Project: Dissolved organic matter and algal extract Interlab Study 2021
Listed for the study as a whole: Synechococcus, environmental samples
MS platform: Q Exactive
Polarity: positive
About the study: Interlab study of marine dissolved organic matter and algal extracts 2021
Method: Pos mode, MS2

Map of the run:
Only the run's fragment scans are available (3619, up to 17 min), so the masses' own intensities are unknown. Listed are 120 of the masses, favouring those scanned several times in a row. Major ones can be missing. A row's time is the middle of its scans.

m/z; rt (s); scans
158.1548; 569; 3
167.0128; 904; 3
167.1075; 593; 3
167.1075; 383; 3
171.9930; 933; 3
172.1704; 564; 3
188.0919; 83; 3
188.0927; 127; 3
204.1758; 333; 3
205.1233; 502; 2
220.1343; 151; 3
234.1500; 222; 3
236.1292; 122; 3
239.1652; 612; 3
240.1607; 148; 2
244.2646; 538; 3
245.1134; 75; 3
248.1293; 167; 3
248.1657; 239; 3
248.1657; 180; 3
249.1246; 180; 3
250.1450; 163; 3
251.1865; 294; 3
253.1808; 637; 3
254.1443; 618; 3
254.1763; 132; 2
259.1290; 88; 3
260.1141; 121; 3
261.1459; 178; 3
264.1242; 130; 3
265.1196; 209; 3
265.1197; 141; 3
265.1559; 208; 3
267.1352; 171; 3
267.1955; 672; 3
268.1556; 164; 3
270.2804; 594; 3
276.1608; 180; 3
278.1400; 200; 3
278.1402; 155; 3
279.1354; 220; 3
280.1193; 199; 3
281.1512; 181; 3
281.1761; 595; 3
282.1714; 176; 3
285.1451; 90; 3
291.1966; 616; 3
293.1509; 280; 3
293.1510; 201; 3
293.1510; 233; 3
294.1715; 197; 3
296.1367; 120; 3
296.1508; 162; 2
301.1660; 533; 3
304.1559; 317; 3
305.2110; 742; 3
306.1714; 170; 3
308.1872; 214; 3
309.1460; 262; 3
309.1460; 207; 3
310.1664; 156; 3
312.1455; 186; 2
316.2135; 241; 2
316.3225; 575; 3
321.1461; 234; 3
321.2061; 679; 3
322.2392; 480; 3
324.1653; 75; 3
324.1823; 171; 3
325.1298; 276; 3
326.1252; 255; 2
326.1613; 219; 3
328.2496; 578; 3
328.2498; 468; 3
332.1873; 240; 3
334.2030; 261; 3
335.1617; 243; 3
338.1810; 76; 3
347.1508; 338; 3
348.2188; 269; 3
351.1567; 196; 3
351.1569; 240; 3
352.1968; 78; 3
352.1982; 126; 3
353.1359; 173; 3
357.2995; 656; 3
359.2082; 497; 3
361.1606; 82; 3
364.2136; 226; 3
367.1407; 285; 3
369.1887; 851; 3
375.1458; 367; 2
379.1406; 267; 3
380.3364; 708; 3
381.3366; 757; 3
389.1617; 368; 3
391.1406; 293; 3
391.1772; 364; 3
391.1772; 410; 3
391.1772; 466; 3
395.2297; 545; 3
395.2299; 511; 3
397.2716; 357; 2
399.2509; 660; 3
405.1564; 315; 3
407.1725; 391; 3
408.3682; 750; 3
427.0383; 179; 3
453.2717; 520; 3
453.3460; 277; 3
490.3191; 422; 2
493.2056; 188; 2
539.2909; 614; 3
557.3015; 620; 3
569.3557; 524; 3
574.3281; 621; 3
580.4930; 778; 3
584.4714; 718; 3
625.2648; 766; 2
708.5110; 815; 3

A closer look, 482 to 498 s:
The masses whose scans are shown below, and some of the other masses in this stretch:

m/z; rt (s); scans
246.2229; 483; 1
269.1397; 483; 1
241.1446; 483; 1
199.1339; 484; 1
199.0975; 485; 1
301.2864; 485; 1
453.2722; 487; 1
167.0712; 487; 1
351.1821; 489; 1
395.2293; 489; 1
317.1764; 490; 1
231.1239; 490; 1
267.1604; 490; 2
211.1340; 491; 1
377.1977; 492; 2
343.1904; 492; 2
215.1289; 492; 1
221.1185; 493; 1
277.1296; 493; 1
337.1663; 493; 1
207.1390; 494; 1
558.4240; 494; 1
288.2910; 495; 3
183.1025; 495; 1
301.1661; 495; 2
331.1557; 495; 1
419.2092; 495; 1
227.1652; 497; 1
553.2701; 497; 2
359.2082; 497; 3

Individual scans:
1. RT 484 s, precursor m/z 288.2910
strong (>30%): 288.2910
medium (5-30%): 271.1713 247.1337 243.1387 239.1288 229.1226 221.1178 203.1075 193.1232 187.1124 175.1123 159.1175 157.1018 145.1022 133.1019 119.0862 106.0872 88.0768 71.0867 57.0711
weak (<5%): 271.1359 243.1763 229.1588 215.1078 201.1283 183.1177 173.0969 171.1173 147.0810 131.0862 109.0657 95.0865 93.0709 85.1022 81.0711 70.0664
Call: The ion is C17H38NO2+.

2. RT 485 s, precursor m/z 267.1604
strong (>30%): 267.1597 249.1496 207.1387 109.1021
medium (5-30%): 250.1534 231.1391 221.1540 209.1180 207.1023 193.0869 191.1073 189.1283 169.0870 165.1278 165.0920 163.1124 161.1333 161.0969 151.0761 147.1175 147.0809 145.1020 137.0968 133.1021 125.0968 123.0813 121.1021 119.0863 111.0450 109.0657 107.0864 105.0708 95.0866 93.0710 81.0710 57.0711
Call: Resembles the [M+H]+ spectrum of parthenolide (C=C1C(=O)OC2C1CCC(C)=CCCC1(C)OC21, m/z 249.1485); the precursor differs by +H2O. Ion formula C15H23O4+. Treat the relationship as a lead only.
Peak assignments:
  81.0710: C6H9+ (loss of C9H14O4)
  93.0710: C7H9+ (loss of C8H14O4)
  95.0866: C7H11+ (loss of C8H12O4)
  105.0708: C8H9+ (loss of C7H14O4)
  107.0864: C8H11+ (loss of C7H12O4)
  109.0657: C7H9O+ (loss of C8H14O3)
  109.1021: C8H13+ (loss of C7H10O4)
  119.0863: C9H11+ (loss of C6H12O4)
  125.0968: C8H13O+ (loss of C7H10O3)
  137.0968: C9H13O+ (loss of C6H10O3)
  145.1020: C11H13+ (loss of C4H10O4)
  147.0809: C10H11O+ (loss of C5H12O3)
  147.1175: C11H15+ (loss of C4H8O4)
  151.0761: C9H11O2+ (loss of C6H12O2)
  161.0969: C11H13O+ (loss of C4H10O3)
  161.1333: C12H17+ (loss of C3H6O4)
  163.1124: C11H15O+ (loss of C4H8O3)
  165.0920: C10H13O2+ (loss of C5H10O2)
  165.1278: C11H17O+ (loss of C4H6O3)
  169.0870: C9H13O3+ (loss of C6H10O)
  189.1283: C13H17O+ (loss of C2H6O3)
  191.1073: C12H15O2+ (loss of C3H8O2)
  193.0869: C11H13O3+ (loss of C4H10O)
  207.1023: C12H15O3+ (loss of C3H8O)
  207.1387: C13H19O2+ (loss of C2H4O2)
  209.1180: C12H17O3+ (loss of C3H6O)
  221.1540: C14H21O2+ (loss of CH2O2)
  231.1391: C15H19O2+ (loss of 2 H2O)
  249.1496: C15H21O3+ (loss of H2O)
  267.1597: C15H23O4+ (precursor)

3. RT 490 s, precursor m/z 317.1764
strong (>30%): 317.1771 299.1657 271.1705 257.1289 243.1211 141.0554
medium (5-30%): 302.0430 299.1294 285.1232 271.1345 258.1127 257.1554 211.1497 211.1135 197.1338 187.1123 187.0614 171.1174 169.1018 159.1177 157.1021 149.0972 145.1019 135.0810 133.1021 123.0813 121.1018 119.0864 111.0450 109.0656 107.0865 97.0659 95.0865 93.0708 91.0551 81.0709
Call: The ion is C19H25O4+. Estimated probability 1.00.
Peak assignments:
  81.0709: C6H9+
  91.0551: C7H7+
  93.0708: C7H9+
  95.0865: C7H11+
  97.0659: C6H9O+
  107.0865: C8H11+
  109.0656: C7H9O+
  111.0450: C6H7O2+
  119.0864: C9H11+ (loss of C10H14O4)
  141.0554: C7H9O3+ (loss of C12H16O)
  145.1019: C11H13+ (loss of C8H12O4)
  149.0972: C10H13O+ (loss of C9H12O3)
  157.1021: C12H13+ (loss of C7H12O4)
  159.1177: C12H15+ (loss of C7H10O4)
  169.1018: C13H13+ (loss of C6H12O4)
  171.1174: C13H15+ (loss of C6H10O4)
  187.1123: C13H15O+ (loss of C6H10O3)
  197.1338: C15H17+ (loss of C4H8O4)
  211.1135: C15H15O+ (loss of C4H10O3)
  211.1497: C16H19+ (loss of C3H6O4)
  257.1554: C17H21O2+ (loss of C2H4O2)
  271.1345: C17H19O3+ (loss of C2H6O)
  271.1705: C18H23O2+ (loss of CH2O2)
  299.1657: C19H23O3+ (loss of H2O)
  317.1771: C19H25O4+ (precursor)

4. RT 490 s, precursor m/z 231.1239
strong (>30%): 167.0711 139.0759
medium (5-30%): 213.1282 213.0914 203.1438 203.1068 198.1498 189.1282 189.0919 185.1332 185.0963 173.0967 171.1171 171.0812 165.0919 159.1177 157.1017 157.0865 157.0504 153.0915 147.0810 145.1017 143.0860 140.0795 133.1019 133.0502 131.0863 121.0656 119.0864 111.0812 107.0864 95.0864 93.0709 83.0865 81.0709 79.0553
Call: Likely formula C11H18O5 ([M+H]+, ion C11H19O5+). A better scan would help confirm this. Estimated probability 0.89.
Peak assignments:
  79.0553: C6H7+ (loss of C5H12O5)
  81.0709: C6H9+ (loss of C5H10O5)
  83.0865: C6H11+ (loss of C5H8O5)
  93.0709: C7H9+ (loss of C4H10O5)
  95.0864: C7H11+ (loss of C4H8O5)
  107.0864: C8H11+ (loss of C3H8O5)
  111.0812: C7H11O+ (loss of C4H8O4)
  119.0864: C9H11+
  121.0656: C8H9O+
  131.0863: C10H11+
  133.0502: C5H9O4+ (loss of C6H10O)
  139.0759: C8H11O2+ (loss of C3H8O3)
  147.0810: C10H11O+
  153.0915: C9H13O2+ (loss of C2H6O3)
  157.0504: C7H9O4+ (loss of C4H10O)
  157.0865: C8H13O3+ (loss of C3H6O2)
  165.0919: C10H13O2+
  167.0711: C9H11O3+

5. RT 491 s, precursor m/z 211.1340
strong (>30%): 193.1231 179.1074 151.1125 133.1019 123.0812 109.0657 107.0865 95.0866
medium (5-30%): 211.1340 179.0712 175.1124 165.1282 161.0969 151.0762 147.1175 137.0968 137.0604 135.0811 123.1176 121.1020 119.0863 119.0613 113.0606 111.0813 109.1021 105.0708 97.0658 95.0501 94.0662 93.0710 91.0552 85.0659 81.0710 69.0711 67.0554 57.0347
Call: Likely formula C12H18O3 ([M+H]+, ion C12H19O3+). Estimated probability 0.92.
Peak assignments:
  57.0347: C3H5O+ (loss of C9H14O2)
  67.0554: C5H7+ (loss of C7H12O3)
  69.0711: C5H9+ (loss of C7H10O3)
  81.0710: C6H9+ (loss of C6H10O3)
  85.0659: C5H9O+ (loss of C7H10O2)
  91.0552: C7H7+ (loss of C5H12O3)
  93.0710: C7H9+ (loss of C5H10O3)
  95.0501: C6H7O+ (loss of C6H12O2)
  95.0866: C7H11+ (loss of C5H8O3)
  97.0658: C6H9O+ (loss of C6H10O2)
  105.0708: C8H9+ (loss of C4H10O3)
  107.0865: C8H11+ (loss of C4H8O3)
  109.0657: C7H9O+ (loss of C5H10O2)
  109.1021: C8H13+ (loss of C4H6O3)
  111.0813: C7H11O+ (loss of C5H8O2)
  113.0606: C6H9O2+ (loss of C6H10O)
  119.0863: C9H11+ (loss of C3H8O3)
  123.1176: C9H15+ (loss of C3H4O3)
  137.0604: C8H9O2+ (loss of C4H10O)
  137.0968: C9H13O+ (loss of C3H6O2)
  147.1175: C11H15+ (loss of CH2O2 + H2O)
  151.0762: C9H11O2+ (loss of C3H8O)
  151.1125: C10H15O+ (loss of C2H4O2)
  161.0969: C11H13O+
  165.1282: C11H17O+ (loss of CH2O2)
  175.1124: C12H15O+ (loss of 2 H2O)
  179.1074: C11H15O2+ (loss of CH4O)
  193.1231: C12H17O2+ (loss of H2O)
  211.1340: C12H19O3+ (precursor)
Ranked candidates for C12H18O3 [M+H]+:
  Jasmonic acid, CCC=CCC1C(=O)CCC1CC(=O)O: 0.32
  other: 0.68

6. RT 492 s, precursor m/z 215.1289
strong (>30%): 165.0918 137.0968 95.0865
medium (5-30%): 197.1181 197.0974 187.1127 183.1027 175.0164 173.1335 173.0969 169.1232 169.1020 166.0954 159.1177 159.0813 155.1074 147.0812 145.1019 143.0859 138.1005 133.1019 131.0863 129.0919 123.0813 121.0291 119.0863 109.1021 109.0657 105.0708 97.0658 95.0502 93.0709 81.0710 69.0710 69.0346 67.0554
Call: Likely formula C11H18O4 ([M+H]+, ion C11H19O4+). Estimated probability 0.93.
Peak assignments:
  67.0554: C5H7+ (loss of C6H12O4)
  69.0346: C4H5O+ (loss of C7H14O3)
  69.0710: C5H9+ (loss of C6H10O4)
  81.0710: C6H9+ (loss of C5H10O4)
  93.0709: C7H9+ (loss of C4H10O4)
  95.0502: C6H7O+ (loss of C5H12O3)
  95.0865: C7H11+ (loss of C4H8O4)
  97.0658: C6H9O+ (loss of C5H10O3)
  105.0708: C8H9+
  109.0657: C7H9O+ (loss of C4H10O3)
  109.1021: C8H13+ (loss of C3H6O4)
  119.0863: C9H11+
  129.0919: C7H13O2+ (loss of C4H6O2)
  131.0863: C10H11+
  137.0968: C9H13O+ (loss of C2H6O3)
  143.0859: C11H11+
  147.0812: C10H11O+
  155.1074: C9H15O2+ (loss of C2H4O2)
  165.0918: C10H13O2+
  169.1232: C10H17O2+ (loss of CH2O2)
  183.1027: C10H15O3+ (loss of CH4O)
  197.1181: C11H17O3+ (loss of H2O)

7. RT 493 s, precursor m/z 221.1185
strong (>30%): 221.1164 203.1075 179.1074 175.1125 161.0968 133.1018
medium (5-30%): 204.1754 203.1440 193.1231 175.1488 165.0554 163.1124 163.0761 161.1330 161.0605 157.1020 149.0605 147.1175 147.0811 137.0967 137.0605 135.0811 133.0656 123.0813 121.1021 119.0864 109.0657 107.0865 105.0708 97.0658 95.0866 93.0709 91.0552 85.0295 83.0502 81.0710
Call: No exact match. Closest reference: Dihydroartemisinin, CC1CCC2C(C)C(O)OC3OC4(C)CCC1C32OO4 ([M+H-2H2O]+ 249.1485), shifted by -28.0313 (-C2H4). Ion formula C13H17O3+. The formula is firmer than the structure.
Peak assignments:
  81.0710: C6H9+ (loss of C7H8O3)
  83.0502: C5H7O+ (loss of C8H10O2)
  91.0552: C7H7+ (loss of C6H10O3)
  93.0709: C7H9+ (loss of C6H8O3)
  95.0866: C7H11+ (loss of C6H6O3)
  97.0658: C6H9O+ (loss of C7H8O2)
  105.0708: C8H9+ (loss of C5H8O3)
  107.0865: C8H11+ (loss of C5H6O3)
  109.0657: C7H9O+ (loss of C6H8O2)
  119.0864: C9H11+ (loss of C4H6O3)
  133.0656: C9H9O+ (loss of C4H8O2)
  137.0605: C8H9O2+ (loss of C5H8O)
  147.0811: C10H11O+ (loss of C3H6O2)
  147.1175: C11H15+ (loss of C2H2O3)
  157.1020: C12H13+ (loss of CH2O2 + H2O)
  161.0968: C11H13O+ (loss of C2H4O2)
  163.0761: C10H11O2+ (loss of C3H6O)
  163.1124: C11H15O+ (loss of C2H2O2)
  175.1125: C12H15O+ (loss of CH2O2)
  179.1074: C11H15O2+ (loss of C2H2O)
  193.1231: C12H17O2+ (loss of CO)
  203.1075: C13H15O2+ (loss of H2O)
  221.1164: C13H17O3+ (precursor)

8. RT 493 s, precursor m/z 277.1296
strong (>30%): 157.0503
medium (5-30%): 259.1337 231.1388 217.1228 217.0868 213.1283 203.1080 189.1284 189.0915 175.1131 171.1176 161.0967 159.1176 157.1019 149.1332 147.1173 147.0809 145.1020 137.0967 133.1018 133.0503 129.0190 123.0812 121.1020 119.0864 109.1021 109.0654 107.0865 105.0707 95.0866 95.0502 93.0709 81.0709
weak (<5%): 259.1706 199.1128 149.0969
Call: [M+H]+ of C12H20O7; best candidate, uncertain: Triethyl citrate, CCOC(=O)CC(O)(CC(=O)OCC)C(=O)OCC. Estimated probability 0.60.
Peak assignments:
  81.0709: C6H9+ (loss of C6H12O7)
  93.0709: C7H9+ (loss of C5H12O7)
  95.0502: C6H7O+ (loss of C6H14O6)
  95.0866: C7H11+ (loss of C5H10O7)
  105.0707: C8H9+
  107.0865: C8H11+ (loss of C4H10O7)
  109.0654: C7H9O+ (loss of C5H12O6)
  109.1021: C8H13+ (loss of C4H8O7)
  119.0864: C9H11+
  129.0190: C5H5O4+ (loss of C7H16O3)
  133.0503: C5H9O4+ (loss of C7H12O3)
  137.0967: C9H13O+ (loss of C3H8O6)
  145.1020: C11H13+
  147.0809: C10H11O+
  147.1173: C11H15+
  149.0969: C10H13O+
  157.0503: C7H9O4+ (loss of C5H12O3)
  161.0967: C11H13O+
Ranked candidates for C12H20O7 [M+H]+:
  Triethyl citrate, CCOC(=O)CC(O)(CC(=O)OCC)C(=O)OCC: 0.60
  other: 0.40

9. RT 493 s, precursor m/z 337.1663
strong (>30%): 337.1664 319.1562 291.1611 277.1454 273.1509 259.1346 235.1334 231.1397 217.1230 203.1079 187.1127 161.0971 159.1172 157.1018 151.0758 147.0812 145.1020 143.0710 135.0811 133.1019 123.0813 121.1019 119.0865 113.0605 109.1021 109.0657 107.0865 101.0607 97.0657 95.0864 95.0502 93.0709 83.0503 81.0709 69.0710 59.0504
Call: Tentative composition C18H25O6+. Estimated probability 0.89.
Peak assignments:
  59.0504: C3H7O+
  69.0710: C5H9+
  81.0709: C6H9+
  83.0503: C5H7O+
  93.0709: C7H9+
  95.0502: C6H7O+
  95.0864: C7H11+
  97.0657: C6H9O+
  101.0607: C5H9O2+
  107.0865: C8H11+
  109.0657: C7H9O+
  109.1021: C8H13+
  113.0605: C6H9O2+
  119.0865: C9H11+
  143.0710: C7H11O3+ (loss of C11H14O3)
  145.1020: C11H13+ (loss of C7H12O6)
  147.0812: C10H11O+ (loss of C8H14O5)
  151.0758: C9H11O2+ (loss of C9H14O4)
  157.1018: C12H13+ (loss of C6H12O6)
  159.1172: C12H15+ (loss of C6H10O6)
  161.0971: C11H13O+ (loss of C7H12O5)
  187.1127: C13H15O+ (loss of C5H10O5)
  203.1079: C13H15O2+ (loss of C5H10O4)
  217.1230: C14H17O2+ (loss of C4H8O4)
  231.1397: C15H19O2+ (loss of C3H6O4)
  235.1334: C14H19O3+ (loss of C4H6O3)
  259.1346: C16H19O3+ (loss of C2H6O3)
  273.1509: C17H21O3+ (loss of CH2O2 + H2O)
  277.1454: C16H21O4+ (loss of C2H4O2)
  291.1611: C17H23O4+ (loss of CH2O2)
  319.1562: C18H23O5+ (loss of H2O)
  337.1664: C18H25O6+ (precursor)

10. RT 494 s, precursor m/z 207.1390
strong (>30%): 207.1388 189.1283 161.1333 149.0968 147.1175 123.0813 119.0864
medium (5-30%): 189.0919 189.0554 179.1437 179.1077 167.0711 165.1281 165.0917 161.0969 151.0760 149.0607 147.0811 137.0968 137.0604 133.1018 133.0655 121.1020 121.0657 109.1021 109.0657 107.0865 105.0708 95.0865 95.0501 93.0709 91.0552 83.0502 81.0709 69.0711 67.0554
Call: The ion is C13H19O2+. Estimated probability 1.00.
Peak assignments:
  67.0554: C5H7+ (loss of C8H12O2)
  69.0711: C5H9+ (loss of C8H10O2)
  81.0709: C6H9+ (loss of C7H10O2)
  83.0502: C5H7O+ (loss of C8H12O)
  91.0552: C7H7+ (loss of C6H12O2)
  93.0709: C7H9+ (loss of C6H10O2)
  95.0501: C6H7O+ (loss of C7H12O)
  95.0865: C7H11+ (loss of C6H8O2)
  105.0708: C8H9+ (loss of C5H10O2)
  107.0865: C8H11+ (loss of C5H8O2)
  109.0657: C7H9O+ (loss of C6H10O)
  109.1021: C8H13+ (loss of C5H6O2)
  119.0864: C9H11+ (loss of C4H8O2)
  121.0657: C8H9O+ (loss of C5H10O)
  133.0655: C9H9O+ (loss of C4H10O)
  137.0604: C8H9O2+ (loss of C5H10)
  137.0968: C9H13O+ (loss of C4H6O)
  147.0811: C10H11O+ (loss of C3H8O)
  147.1175: C11H15+ (loss of C2H4O2)
  149.0607: C9H9O2+ (loss of C4H10)
  149.0968: C10H13O+ (loss of C3H6O)
  151.0760: C9H11O2+ (loss of C4H8)
  161.0969: C11H13O+ (loss of C2H6O)
  161.1333: C12H17+ (loss of CH2O2)
  165.0917: C10H13O2+ (loss of C3H6)
  165.1281: C11H17O+ (loss of C2H2O)
  179.1077: C11H15O2+ (loss of C2H4)
  179.1437: C12H19O+ (loss of CO)
  189.1283: C13H17O+ (loss of H2O)
  207.1388: C13H19O2+ (precursor)

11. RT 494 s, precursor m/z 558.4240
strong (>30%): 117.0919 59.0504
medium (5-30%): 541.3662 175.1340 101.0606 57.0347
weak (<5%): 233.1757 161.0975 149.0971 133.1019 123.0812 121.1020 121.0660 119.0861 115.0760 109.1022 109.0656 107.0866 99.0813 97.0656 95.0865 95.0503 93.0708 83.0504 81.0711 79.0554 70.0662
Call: [M+NH4]+ of C27H56O10, probably PPG (9), CC(O)COC(C)COC(C)COC(C)COC(C)COC(C)COC(C)COC(C)COC(C)CO. Estimated probability 0.88. Likely class: Organooxygen compounds.
Peak assignments:
  57.0347: C3H5O+
  59.0504: C3H7O+
  101.0606: C5H9O2+
  117.0919: C6H13O2+
  175.1340: C9H19O3+
  233.1757: C12H25O4+
Ranked candidates for C27H56O10 [M+NH4]+:
  PPG (9), CC(O)COC(C)COC(C)COC(C)COC(C)COC(C)COC(C)COC(C)COC(C)CO: 0.88
  other: 0.12

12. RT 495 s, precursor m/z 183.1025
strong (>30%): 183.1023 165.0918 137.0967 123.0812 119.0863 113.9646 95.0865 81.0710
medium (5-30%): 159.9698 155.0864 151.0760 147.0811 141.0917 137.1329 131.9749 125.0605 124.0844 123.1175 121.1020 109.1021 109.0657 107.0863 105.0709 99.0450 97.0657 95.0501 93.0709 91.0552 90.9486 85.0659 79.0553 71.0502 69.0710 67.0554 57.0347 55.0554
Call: The ion is C10H15O3+. Estimated probability 0.99.
Peak assignments:
  55.0554: C4H7+ (loss of C6H8O3)
  57.0347: C3H5O+ (loss of C7H10O2)
  67.0554: C5H7+ (loss of C5H8O3)
  69.0710: C5H9+ (loss of C5H6O3)
  71.0502: C4H7O+ (loss of C6H8O2)
  79.0553: C6H7+ (loss of C4H8O3)
  81.0710: C6H9+ (loss of C4H6O3)
  85.0659: C5H9O+ (loss of C5H6O2)
  91.0552: C7H7+ (loss of C3H8O3)
  93.0709: C7H9+ (loss of C3H6O3)
  95.0501: C6H7O+ (loss of C4H8O2)
  95.0865: C7H11+ (loss of C3H4O3)
  97.0657: C6H9O+ (loss of C4H6O2)
  99.0450: C5H7O2+ (loss of C5H8O)
  105.0709: C8H9+ (loss of C2H6O3)
  107.0863: C8H11+ (loss of C2H4O3)
  109.0657: C7H9O+ (loss of C3H6O2)
  109.1021: C8H13+ (loss of C2H2O3)
  119.0863: C9H11+ (loss of CH2O2 + H2O)
  125.0605: C7H9O2+ (loss of C3H6O)
  137.0967: C9H13O+ (loss of CH2O2)
  141.0917: C8H13O2+ (loss of C2H2O)
  147.0811: C10H11O+ (loss of 2 H2O)
  151.0760: C9H11O2+ (loss of CH4O)
  165.0918: C10H13O2+ (loss of H2O)
  183.1023: C10H15O3+ (precursor)

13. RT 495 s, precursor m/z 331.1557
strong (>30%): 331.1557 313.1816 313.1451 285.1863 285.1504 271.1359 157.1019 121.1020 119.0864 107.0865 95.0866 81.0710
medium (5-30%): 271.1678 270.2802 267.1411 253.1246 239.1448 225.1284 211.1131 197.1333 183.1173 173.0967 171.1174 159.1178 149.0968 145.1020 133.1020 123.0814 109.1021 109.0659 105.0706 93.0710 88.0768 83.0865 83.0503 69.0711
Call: The ion is C19H23O5+. Estimated probability 0.99.
Peak assignments:
  69.0711: C5H9+
  81.0710: C6H9+
  83.0503: C5H7O+
  83.0865: C6H11+
  93.0710: C7H9+
  95.0866: C7H11+
  105.0706: C8H9+
  107.0865: C8H11+
  109.0659: C7H9O+
  109.1021: C8H13+
  119.0864: C9H11+
  145.1020: C11H13+ (loss of C8H10O5)
  149.0968: C10H13O+ (loss of C9H10O4)
  157.1019: C12H13+ (loss of C7H10O5)
  159.1178: C12H15+ (loss of C7H8O5)
  171.1174: C13H15+ (loss of C6H8O5)
  173.0967: C12H13O+ (loss of C7H10O4)
  183.1173: C14H15+ (loss of C5H8O5)
  197.1333: C15H17+ (loss of C4H6O5)
  211.1131: C15H15O+ (loss of C4H8O4)
  225.1284: C16H17O+ (loss of C3H6O4)
  239.1448: C17H19O+ (loss of C2H4O4)
  253.1246: C17H17O2+ (loss of C2H6O3)
  271.1359: C17H19O3+ (loss of C2H4O2)
  285.1504: C18H21O3+ (loss of CH2O2)
  313.1451: C19H21O4+ (loss of H2O)
  331.1557: C19H23O5+ (precursor)

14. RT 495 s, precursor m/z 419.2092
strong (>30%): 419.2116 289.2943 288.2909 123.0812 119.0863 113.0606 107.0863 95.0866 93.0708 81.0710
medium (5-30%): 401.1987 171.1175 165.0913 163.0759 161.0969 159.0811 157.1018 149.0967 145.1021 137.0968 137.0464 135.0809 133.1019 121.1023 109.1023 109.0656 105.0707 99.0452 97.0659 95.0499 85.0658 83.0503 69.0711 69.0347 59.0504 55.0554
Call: Tentative composition C23H31O7+. A better scan would help confirm this. Estimated probability 0.75.
Peak assignments:
  55.0554: C4H7+
  59.0504: C3H7O+
  69.0347: C4H5O+
  69.0711: C5H9+
  81.0710: C6H9+
  83.0503: C5H7O+
  85.0658: C5H9O+
  93.0708: C7H9+
  95.0499: C6H7O+
  95.0866: C7H11+
  97.0659: C6H9O+
  99.0452: C5H7O2+
  105.0707: C8H9+
  107.0863: C8H11+
  109.0656: C7H9O+
  109.1023: C8H13+
  113.0606: C6H9O2+
  119.0863: C9H11+
  137.0968: C9H13O+
  145.1021: C11H13+
  149.0967: C10H13O+
  157.1018: C12H13+
  159.0811: C11H11O+
  161.0969: C11H13O+
  163.0759: C10H11O2+
  165.0913: C10H13O2+
  171.1175: C13H15+
  401.1987: C23H29O6+ (loss of H2O)
  419.2116: C23H31O7+ (precursor)

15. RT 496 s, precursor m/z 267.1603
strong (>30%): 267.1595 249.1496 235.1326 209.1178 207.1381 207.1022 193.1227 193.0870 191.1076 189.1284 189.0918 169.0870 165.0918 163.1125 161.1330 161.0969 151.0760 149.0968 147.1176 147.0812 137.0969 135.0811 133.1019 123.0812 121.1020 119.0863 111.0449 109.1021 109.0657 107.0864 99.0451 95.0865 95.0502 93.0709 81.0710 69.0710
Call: Likely formula C15H22O4 ([M+H]+, ion C15H23O4+). Estimated probability 0.76.
Peak assignments:
  69.0710: C5H9+ (loss of C10H14O4)
  81.0710: C6H9+ (loss of C9H14O4)
  93.0709: C7H9+ (loss of C8H14O4)
  95.0502: C6H7O+ (loss of C9H16O3)
  95.0865: C7H11+ (loss of C8H12O4)
  99.0451: C5H7O2+ (loss of C10H16O2)
  107.0864: C8H11+ (loss of C7H12O4)
  109.0657: C7H9O+ (loss of C8H14O3)
  109.1021: C8H13+ (loss of C7H10O4)
  111.0449: C6H7O2+ (loss of C9H16O2)
  119.0863: C9H11+ (loss of C6H12O4)
  137.0969: C9H13O+ (loss of C6H10O3)
  147.0812: C10H11O+ (loss of C5H12O3)
  147.1176: C11H15+ (loss of C4H8O4)
  149.0968: C10H13O+ (loss of C5H10O3)
  151.0760: C9H11O2+ (loss of C6H12O2)
  161.0969: C11H13O+ (loss of C4H10O3)
  161.1330: C12H17+ (loss of C3H6O4)
  163.1125: C11H15O+ (loss of C4H8O3)
  165.0918: C10H13O2+ (loss of C5H10O2)
  169.0870: C9H13O3+ (loss of C6H10O)
  189.0918: C12H13O2+
  189.1284: C13H17O+ (loss of C2H6O3)
  191.1076: C12H15O2+ (loss of C3H8O2)
  193.0870: C11H13O3+ (loss of C4H10O)
  193.1227: C12H17O2+ (loss of C3H6O2)
  207.1022: C12H15O3+ (loss of C3H8O)
  209.1178: C12H17O3+ (loss of C3H6O)
  249.1496: C15H21O3+ (loss of H2O)
  267.1595: C15H23O4+ (precursor)

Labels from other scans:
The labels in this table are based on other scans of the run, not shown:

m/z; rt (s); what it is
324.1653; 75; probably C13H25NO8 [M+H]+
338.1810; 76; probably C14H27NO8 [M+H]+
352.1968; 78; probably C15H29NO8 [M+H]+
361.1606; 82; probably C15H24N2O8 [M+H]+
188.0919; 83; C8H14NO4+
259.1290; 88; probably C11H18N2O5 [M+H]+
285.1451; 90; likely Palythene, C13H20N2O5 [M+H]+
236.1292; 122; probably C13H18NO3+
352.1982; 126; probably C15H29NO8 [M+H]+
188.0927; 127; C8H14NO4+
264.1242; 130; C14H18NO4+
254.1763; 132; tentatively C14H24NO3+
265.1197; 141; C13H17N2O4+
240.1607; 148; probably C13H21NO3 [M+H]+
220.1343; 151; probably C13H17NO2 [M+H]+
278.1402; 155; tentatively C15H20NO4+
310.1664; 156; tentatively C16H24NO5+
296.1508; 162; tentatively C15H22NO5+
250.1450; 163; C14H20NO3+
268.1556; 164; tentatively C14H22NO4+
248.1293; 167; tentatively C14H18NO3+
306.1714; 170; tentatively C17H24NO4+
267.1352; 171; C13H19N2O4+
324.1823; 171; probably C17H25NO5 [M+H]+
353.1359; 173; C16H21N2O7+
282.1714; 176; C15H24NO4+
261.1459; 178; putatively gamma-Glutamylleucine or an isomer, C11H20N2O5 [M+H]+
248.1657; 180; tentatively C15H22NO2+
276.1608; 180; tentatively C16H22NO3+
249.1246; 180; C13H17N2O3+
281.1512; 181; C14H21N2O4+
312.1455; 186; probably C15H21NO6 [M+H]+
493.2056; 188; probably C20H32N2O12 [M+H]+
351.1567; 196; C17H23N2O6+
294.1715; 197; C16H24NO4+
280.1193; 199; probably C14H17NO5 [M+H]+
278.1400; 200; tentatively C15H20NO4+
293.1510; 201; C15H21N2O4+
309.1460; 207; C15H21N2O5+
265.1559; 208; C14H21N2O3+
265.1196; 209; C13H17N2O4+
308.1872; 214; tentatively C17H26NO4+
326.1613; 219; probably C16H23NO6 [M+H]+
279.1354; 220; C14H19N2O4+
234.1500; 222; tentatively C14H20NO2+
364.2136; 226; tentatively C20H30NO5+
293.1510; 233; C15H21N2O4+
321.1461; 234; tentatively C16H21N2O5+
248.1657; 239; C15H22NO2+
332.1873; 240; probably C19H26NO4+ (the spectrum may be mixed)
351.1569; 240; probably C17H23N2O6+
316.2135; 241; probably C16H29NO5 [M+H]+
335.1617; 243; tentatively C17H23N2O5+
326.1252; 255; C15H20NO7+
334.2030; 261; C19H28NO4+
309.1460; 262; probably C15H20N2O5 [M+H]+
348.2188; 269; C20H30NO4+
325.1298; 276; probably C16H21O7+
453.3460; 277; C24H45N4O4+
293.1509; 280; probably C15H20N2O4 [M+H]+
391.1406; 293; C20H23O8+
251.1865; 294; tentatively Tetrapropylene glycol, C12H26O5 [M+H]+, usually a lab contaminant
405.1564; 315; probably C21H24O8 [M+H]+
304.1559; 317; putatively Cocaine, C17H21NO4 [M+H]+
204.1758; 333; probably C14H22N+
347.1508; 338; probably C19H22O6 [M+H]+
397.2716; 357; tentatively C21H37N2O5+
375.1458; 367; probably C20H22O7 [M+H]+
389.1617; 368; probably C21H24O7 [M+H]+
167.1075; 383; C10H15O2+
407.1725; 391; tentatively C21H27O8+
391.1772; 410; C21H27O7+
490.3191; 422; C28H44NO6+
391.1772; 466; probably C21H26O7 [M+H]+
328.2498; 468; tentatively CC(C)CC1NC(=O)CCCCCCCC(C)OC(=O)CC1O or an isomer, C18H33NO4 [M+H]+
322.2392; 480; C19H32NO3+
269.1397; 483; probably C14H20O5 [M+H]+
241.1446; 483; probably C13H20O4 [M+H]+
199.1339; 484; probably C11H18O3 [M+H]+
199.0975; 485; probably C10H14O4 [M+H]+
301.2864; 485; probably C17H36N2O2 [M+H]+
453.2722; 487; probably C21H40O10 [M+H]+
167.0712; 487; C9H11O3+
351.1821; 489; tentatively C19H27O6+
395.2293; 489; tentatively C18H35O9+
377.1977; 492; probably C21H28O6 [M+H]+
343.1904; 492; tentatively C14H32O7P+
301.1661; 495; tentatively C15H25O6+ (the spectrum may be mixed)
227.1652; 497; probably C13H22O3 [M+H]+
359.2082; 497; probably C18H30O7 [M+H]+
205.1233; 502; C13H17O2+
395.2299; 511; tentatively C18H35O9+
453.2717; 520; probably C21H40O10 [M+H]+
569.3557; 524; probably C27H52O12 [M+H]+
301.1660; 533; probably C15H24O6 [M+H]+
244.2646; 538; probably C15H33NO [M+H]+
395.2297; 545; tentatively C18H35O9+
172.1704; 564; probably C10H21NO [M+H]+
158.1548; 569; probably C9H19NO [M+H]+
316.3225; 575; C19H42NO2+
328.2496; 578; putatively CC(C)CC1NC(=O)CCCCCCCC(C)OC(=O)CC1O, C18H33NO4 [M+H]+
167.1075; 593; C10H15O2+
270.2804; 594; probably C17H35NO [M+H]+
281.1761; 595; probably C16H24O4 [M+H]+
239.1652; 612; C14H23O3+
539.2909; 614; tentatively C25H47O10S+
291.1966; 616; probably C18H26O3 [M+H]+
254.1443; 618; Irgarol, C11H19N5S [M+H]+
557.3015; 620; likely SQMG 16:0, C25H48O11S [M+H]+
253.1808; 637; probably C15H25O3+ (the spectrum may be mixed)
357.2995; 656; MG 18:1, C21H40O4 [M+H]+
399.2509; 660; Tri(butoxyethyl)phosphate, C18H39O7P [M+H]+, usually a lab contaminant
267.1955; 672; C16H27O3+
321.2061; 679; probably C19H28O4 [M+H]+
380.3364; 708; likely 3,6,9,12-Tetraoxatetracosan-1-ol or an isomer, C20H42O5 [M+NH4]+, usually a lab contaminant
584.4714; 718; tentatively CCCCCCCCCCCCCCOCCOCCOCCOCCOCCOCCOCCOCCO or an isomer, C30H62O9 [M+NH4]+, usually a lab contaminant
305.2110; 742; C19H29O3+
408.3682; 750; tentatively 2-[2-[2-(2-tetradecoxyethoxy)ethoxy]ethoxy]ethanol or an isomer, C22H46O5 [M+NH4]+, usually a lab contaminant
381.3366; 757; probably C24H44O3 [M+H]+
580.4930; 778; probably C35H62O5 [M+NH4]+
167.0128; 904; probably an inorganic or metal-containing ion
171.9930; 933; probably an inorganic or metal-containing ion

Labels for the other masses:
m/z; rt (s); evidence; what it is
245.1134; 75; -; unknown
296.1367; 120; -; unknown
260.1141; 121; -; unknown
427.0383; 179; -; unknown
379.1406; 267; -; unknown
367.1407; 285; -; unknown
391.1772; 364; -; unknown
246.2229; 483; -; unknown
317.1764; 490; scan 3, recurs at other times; C19H25O4+ (perhaps background, or a peak's tail)
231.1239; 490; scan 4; probably C11H18O5 [M+H]+
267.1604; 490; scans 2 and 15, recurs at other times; probably C15H22O4 [M+H]+ (perhaps background, or a peak's tail)
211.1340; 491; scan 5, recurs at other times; probably C12H18O3 [M+H]+ (perhaps background, or a peak's tail)
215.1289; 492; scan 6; probably C11H18O4 [M+H]+
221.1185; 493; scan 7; C13H17O3+
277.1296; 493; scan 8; tentatively Triethyl citrate, C12H20O7 [M+H]+, usually a lab contaminant
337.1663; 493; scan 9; tentatively C18H25O6+
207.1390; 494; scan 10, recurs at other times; C13H19O2+ (perhaps background, or a peak's tail)
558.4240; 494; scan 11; likely PPG (9), C27H56O10 [M+NH4]+, usually a lab contaminant
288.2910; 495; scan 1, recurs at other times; probably C17H38NO2+ (perhaps background, or a peak's tail)
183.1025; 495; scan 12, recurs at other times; C10H15O3+ (perhaps background, or a peak's tail)
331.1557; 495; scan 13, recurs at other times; C19H23O5+ (perhaps background, or a peak's tail)
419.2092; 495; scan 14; tentatively C23H31O7+
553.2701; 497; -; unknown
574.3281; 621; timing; probably [M+NH4]+ of the molecule that gives 557.3015 (likely SQMG 16:0)
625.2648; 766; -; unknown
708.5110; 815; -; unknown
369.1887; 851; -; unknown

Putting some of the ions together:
- At 620 s, 2 masses probably come from one molecule, likely SQMG 16:0 (C25H48O11S): 557.3015 [M+H]+ and 574.3281 [M+NH4]+.